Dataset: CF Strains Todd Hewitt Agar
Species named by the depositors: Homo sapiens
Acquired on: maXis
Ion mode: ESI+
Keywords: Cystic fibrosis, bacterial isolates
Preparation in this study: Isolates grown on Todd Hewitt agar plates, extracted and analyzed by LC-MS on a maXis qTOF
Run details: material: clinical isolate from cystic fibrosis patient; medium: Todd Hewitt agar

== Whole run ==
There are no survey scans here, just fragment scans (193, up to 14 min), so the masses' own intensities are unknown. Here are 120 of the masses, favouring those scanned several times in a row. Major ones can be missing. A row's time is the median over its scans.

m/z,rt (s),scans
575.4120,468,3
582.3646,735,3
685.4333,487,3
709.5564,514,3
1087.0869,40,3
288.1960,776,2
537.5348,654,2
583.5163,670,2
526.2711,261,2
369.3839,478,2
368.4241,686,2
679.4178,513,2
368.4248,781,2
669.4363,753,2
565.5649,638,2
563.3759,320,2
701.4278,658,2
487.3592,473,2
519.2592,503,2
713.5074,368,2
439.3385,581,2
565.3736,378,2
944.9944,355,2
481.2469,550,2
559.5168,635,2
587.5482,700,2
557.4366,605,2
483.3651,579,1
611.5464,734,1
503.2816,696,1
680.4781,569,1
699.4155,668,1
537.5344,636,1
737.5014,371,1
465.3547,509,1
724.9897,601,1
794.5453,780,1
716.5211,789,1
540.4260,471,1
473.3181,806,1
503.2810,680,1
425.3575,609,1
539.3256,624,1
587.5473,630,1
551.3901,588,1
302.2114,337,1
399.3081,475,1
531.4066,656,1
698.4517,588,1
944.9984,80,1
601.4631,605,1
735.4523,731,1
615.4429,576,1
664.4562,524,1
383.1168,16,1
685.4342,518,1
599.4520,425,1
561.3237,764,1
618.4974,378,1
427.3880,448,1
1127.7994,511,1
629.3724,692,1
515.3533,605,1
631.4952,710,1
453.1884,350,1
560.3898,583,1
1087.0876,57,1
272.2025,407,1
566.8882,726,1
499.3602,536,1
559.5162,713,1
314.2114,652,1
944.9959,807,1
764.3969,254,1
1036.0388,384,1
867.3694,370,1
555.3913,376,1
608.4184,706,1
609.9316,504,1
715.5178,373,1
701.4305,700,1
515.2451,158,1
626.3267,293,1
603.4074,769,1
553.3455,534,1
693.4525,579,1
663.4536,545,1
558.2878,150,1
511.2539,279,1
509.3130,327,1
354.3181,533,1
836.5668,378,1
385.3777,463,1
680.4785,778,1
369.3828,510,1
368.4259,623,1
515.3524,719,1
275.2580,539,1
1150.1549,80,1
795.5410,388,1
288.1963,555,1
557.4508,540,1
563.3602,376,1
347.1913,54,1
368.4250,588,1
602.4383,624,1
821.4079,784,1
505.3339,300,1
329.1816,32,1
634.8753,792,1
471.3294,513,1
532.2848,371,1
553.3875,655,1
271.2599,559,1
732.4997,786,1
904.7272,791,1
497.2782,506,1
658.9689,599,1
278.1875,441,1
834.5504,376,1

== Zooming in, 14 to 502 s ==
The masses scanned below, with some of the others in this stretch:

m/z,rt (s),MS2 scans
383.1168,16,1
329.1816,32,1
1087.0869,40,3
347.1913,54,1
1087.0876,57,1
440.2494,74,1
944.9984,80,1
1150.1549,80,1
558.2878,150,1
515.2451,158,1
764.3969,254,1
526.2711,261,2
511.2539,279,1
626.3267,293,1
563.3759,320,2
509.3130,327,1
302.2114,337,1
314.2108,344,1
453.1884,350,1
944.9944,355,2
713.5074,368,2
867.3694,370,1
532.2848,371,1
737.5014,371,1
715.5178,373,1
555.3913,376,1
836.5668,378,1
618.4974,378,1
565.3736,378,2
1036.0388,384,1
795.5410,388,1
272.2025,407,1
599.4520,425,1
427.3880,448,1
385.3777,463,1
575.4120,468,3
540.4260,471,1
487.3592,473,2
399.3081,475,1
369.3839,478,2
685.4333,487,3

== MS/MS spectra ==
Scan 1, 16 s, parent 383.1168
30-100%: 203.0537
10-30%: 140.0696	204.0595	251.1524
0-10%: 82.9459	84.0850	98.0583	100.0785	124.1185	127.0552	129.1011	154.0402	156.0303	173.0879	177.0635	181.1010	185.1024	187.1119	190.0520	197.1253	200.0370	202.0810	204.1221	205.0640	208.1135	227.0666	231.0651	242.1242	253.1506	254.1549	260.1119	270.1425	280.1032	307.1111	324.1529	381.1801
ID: Best ion formula, uncertain: C12H24NaO12+. A better scan would help confirm this. (p = 0.83).
Annotated peaks: 127.0552 C10H7+

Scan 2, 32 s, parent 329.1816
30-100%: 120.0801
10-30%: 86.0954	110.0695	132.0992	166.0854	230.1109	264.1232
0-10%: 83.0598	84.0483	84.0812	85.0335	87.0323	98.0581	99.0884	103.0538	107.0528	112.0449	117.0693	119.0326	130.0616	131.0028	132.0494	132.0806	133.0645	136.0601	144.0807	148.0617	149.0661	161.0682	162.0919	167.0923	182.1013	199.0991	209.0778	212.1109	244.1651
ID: Best ion formula, uncertain: C14H25N4O5+. The call may need more than this one scan. (p = 0.67).
Candidates for C14H24N4O5 [M+H]+, with the chance of each: Val-Pro-Asn, CC(C)C(N)C(=O)N1CCCC1C(=O)NC(CC(N)=O)C(=O)O 24% | something else 76%
Annotated peaks: 244.1651 C11H22N3O3+ (C3H3NO2 lost) | 230.1109 C9H16N3O4+ (C5H9NO lost) | 182.1013 C6H16NO5+ (C8H9N3 lost) | 166.0854 C9H12NO2+ (C5H13N3O3 lost) | 162.0919 C10H12NO+ (C4H13N3O4 lost) | 144.0807 C10H10N+ | 136.0601 C4H10NO4+ (C10H15N3O lost) | 133.0645 C9H9O+ (C5H16N4O4 lost) | 132.0806 C9H10N+ (C5H15N3O5 lost) | 130.0616 C4H8N3O2+ (C10H17NO3 lost) | 120.0801 C8H10N+ | 119.0326 C4H7O4+ | 117.0693 C9H9+ | 103.0538 C8H7+ | 86.0954 C5H12N+ | 84.0812 C5H10N+ | 83.0598 C4H7N2+

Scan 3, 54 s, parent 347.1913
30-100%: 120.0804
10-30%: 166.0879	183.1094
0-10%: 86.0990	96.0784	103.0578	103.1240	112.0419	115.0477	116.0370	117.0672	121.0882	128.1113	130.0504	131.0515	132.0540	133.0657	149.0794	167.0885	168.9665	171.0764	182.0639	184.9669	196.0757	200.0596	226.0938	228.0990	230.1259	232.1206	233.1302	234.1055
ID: Fragments with one fitting formula: 120.0804 C8H10N+, 103.1240 C5H15N2+. Commonly read as 120.0804 (phenylalanine immonium), though other structures fit.

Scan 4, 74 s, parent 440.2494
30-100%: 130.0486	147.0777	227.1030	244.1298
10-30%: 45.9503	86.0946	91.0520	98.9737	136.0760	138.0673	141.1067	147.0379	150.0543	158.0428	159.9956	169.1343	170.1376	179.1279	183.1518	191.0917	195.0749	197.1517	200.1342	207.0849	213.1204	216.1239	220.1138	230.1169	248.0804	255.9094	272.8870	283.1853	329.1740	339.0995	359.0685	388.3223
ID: Fragments with one fitting formula: 169.1343 C9H17N2O+, 136.0760 C8H10NO+. Commonly read as 136.0760 (tyrosine immonium), though other structures fit.

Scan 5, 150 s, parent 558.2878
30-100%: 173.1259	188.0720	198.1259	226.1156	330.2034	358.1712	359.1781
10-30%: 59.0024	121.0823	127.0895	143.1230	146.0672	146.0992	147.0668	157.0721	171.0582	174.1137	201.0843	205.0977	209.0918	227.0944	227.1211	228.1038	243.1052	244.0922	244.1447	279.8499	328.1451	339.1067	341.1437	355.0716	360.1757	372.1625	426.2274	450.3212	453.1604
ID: C23H40N7O9+; most likely C23H39N7O9 as [M+H]+. No structure assigned. A better scan would help confirm this. (p = 0.92).
Candidates for C23H39N7O9 [M+H]+, with the chance of each: CC(C)CC(NC(=O)C(N)CO)C(=O)N1CCCC1C(=O)NC(CCC(N)=O)C(=O)NC(CC(N)=O)C(=O)O 15% | CCC(C)C(NC(=O)C(N)CO)C(=O)N1CCCC1C(=O)NC(CCC(N)=O)C(=O)NC(CC(N)=O)C(=O)O (in silico) 8% | something else 77%
Annotated peaks: 426.2274 C14H32N7O8+ (C9H8O lost) | 358.1712 C14H24N5O6+ | 341.1437 C14H21N4O6+ | 339.1067 C16H19O8+ | 328.1451 C9H22N5O8+ | 244.1447 C14H18N3O+ | 209.0918 C10H13N2O3+ | 205.0977 C11H13N2O2+ | 198.1259 C14H16N+ | 157.0721 C5H9N4O2+ | 147.0668 C7H7N4+

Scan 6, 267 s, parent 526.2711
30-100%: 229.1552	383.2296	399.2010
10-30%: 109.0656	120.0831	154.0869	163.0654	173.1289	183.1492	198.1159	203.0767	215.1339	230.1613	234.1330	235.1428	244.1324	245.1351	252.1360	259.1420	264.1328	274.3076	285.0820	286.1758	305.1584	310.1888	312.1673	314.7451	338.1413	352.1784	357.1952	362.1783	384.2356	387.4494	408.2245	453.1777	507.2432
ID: Fragments with one fitting formula: 154.0869 C8H12NO2+, 109.0656 C7H9O+.

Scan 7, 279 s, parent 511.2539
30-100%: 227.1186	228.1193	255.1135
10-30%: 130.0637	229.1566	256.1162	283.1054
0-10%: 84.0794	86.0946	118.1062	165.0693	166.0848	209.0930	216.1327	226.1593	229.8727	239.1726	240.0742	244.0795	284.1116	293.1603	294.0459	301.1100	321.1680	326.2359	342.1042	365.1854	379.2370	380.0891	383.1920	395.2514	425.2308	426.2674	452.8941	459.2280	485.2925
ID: C27H35N4O6+; most likely C27H34N4O6 as [M+H]+. No structure assigned. A better scan would help confirm this. (p = 0.87).
Annotated peaks: 379.2370 C24H31N2O2+ (C3H4N2O4 lost) | 365.1854 C22H25N2O3+ (C5H10N2O3 lost) | 293.1603 C14H21N4O3+ | 283.1054 C16H15N2O3+ | 255.1135 C15H15N2O2+ | 240.0742 C13H10N3O2+ | 227.1186 C14H15N2O+ | 226.1593 C16H20N+ | 216.1327 C9H18N3O3+ | 209.0930 C10H13N2O3+ | 166.0848 C9H12NO2+ | 165.0693 C13H9+ | 130.0637 C9H8N+ | 84.0794 C5H10N+

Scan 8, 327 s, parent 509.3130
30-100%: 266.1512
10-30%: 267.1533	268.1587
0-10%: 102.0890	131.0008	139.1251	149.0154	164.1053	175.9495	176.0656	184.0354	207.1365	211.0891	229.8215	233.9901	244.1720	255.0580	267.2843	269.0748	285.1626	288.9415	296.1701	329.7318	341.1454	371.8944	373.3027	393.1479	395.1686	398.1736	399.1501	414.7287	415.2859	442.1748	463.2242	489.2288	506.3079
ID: [2M+Na]+ of C16H21NO, probably HHQ, CCCCCCCc1cc(=O)c2ccccc2[nH]1. This ion alone may not settle the call. (p = 0.70)

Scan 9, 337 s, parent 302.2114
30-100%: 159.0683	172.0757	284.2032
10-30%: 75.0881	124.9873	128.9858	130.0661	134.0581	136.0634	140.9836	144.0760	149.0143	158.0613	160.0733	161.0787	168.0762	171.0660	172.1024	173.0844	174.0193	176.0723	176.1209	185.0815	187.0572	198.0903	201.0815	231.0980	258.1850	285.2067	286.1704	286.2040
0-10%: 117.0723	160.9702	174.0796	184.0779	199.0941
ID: Best ion formula, uncertain: C19H28NO2+.

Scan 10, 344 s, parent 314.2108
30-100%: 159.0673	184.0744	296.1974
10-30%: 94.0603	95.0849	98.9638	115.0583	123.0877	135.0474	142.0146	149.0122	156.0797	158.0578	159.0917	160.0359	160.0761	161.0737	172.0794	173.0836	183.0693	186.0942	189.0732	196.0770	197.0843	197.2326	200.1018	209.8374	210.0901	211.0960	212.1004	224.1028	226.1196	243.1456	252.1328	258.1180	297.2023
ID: Tentative formulas, best first: C20H28NO2+ 0.89. Top candidate: [M+H]+ of C20H27NO2. Assuming C20H28NO2+: fragments: 296.1974 C20H26NO+, 160.0761 C10H10NO+, 156.0797 C11H10N+, 95.0849 C7H11+.

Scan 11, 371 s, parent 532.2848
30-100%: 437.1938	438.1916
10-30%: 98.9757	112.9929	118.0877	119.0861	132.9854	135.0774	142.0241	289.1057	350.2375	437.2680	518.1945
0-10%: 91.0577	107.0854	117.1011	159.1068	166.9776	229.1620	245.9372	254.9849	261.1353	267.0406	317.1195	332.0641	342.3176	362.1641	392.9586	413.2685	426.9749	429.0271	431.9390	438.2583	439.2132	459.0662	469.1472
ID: Fragments with one fitting formula: 119.0861 C9H11+, 117.1011 C5H13N2O+, 107.0854 C8H11+.

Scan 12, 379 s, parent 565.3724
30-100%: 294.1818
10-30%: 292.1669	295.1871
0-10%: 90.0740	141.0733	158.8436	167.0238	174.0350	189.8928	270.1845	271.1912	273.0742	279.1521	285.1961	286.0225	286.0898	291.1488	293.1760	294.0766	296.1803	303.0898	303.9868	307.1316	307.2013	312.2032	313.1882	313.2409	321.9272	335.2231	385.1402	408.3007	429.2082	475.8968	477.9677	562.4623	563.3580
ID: Best ion formula, uncertain: C36H50N2NaO2+. This ion alone may not settle the call. (p = 0.76).
Annotated peaks: 307.2013 C20H28NaO+ | 291.1488 C19H19N2O+ | 285.1961 C18H25N2O+ | 270.1845 C18H24NO+

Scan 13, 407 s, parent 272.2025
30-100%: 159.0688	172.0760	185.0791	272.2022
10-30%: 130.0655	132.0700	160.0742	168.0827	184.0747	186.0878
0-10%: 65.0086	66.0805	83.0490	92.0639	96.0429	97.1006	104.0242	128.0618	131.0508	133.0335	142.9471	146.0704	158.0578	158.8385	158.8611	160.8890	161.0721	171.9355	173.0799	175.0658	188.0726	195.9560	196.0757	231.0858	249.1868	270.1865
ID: C18H26NO+; most likely C18H25NO as [M+H]+. No structure assigned.

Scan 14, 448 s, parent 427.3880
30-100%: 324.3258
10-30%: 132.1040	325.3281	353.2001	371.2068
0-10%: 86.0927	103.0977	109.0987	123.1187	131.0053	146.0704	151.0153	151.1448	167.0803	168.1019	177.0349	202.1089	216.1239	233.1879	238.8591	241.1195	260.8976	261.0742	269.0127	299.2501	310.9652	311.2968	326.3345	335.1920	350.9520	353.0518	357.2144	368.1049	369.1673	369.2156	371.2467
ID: Best ion formula, uncertain: C25H51N2O3+. (p = 0.57).
Candidates for C25H50N2O3 [M+H]+, with the chance of each: carboxymethyl-dimethyl-[3-(octadecanoylamino)propyl]azanium, CCCCCCCCCCCCCCCCCC(=O)NCCC[N+](C)(C)CC(=O)[O-] 45% | something else 55%
Annotated peaks: 324.3258 C21H42NO+ (C4H9NO2 lost) | 233.1879 C16H25O+ | 168.1019 C9H14NO2+

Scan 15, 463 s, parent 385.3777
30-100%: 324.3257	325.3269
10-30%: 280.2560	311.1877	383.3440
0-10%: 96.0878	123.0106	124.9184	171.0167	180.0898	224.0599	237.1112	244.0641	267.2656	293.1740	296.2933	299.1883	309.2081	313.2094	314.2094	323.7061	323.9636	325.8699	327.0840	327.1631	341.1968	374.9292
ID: Tentatively N,N-dimethyl-3-(octadecanoylamino)propan-1-amine oxide, CCCCCCCCCCCCCCCCCC(=O)NCCC[N+](C)(C)[O-] or a related isomer (C23H48N2O2, [M+H]+). A better scan would help confirm this. (p = 0.52).
Annotated peaks: 324.3257 C21H42NO+ (C2H7NO lost) | 296.2933 C19H38NO+ (C4H11NO lost) | 267.2656 C18H35O+ (C5H14N2O lost)

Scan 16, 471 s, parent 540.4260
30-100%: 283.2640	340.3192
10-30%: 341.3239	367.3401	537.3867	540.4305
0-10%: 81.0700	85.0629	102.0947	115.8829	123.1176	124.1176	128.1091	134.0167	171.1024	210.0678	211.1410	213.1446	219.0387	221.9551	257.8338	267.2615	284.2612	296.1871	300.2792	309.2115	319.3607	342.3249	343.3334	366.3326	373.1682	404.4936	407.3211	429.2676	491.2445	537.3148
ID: Best ion formula, uncertain: C31H58NO6+. (p = 0.86).
Annotated peaks: 540.4305 precursor | 366.3326 C23H44NO2+ (C8H14O4 lost) | 343.3334 C25H43+ (C6H15NO6 lost) | 340.3192 C21H42NO2+ | 296.1871 C16H26NO4+ | 283.2640 C18H35O2+ | 171.1024 C9H15O3+ | 123.1176 C9H15+ | 81.0700 C6H9+

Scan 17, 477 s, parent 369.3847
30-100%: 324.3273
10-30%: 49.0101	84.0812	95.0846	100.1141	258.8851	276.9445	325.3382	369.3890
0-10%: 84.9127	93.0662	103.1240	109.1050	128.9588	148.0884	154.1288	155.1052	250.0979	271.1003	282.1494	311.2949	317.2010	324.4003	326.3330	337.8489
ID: C23H49N2O+; most likely C23H48N2O as [M+H]+. No structure assigned. (p = 0.71).
Candidates for C23H48N2O [M+H]+, with the chance of each: Stearamidopropyl dimethylamine, CCCCCCCCCCCCCCCCCC(=O)NCCCN(C)C 39% | N-[3-(dimethylamino)propyl]-16-methylheptadecanamide, CC(C)CCCCCCCCCCCCCCC(=O)NCCCN(C)C 9% | something else 52%
Annotated peaks: 324.3273 C21H42NO+ (C2H7N lost) | 103.1240 C5H15N2+ | 95.0846 C7H11+ | 84.0812 C5H10N+

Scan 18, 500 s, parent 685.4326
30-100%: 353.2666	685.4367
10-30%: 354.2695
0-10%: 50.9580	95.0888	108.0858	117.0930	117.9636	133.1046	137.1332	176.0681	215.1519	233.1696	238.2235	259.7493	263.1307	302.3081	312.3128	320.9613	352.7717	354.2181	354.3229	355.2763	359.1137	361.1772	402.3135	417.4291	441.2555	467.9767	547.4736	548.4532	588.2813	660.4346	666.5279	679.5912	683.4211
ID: Best ion formula, uncertain: C42H63NaO4P+. This ion alone may not settle the call.

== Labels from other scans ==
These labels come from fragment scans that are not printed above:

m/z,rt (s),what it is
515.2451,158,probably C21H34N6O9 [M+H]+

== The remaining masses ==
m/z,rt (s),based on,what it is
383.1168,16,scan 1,tentatively C12H24NaO12+
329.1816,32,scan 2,tentatively C14H25N4O5+
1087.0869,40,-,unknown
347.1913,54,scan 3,unknown
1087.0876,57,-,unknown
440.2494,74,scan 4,unknown
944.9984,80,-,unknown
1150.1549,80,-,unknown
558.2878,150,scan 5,probably C23H39N7O9 [M+H]+
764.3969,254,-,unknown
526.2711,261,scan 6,unknown
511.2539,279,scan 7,probably C27H34N4O6 [M+H]+
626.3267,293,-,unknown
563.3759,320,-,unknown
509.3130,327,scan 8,"likely HHQ, C16H21NO [2M+Na]+"
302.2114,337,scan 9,tentatively C19H28NO2+
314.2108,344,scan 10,unknown
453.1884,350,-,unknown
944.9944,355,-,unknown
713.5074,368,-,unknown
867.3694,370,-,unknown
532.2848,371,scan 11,unknown
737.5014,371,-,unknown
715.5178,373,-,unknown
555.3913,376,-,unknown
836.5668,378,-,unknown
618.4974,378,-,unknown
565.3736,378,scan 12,tentatively C36H50N2NaO2+
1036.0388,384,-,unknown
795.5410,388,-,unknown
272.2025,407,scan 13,probably C18H25NO [M+H]+
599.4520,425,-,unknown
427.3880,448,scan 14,tentatively C25H51N2O3+
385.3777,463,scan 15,"tentatively N,N-dimethyl-3-(octadecanoylamino)propan-1-amine oxide or an isomer, C23H48N2O2 [M+H]+, usually a lab contaminant"
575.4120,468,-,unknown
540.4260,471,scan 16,tentatively C31H58NO6+
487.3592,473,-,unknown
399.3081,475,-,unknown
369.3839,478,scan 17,probably C23H48N2O [M+H]+
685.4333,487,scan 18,tentatively C42H63NaO4P+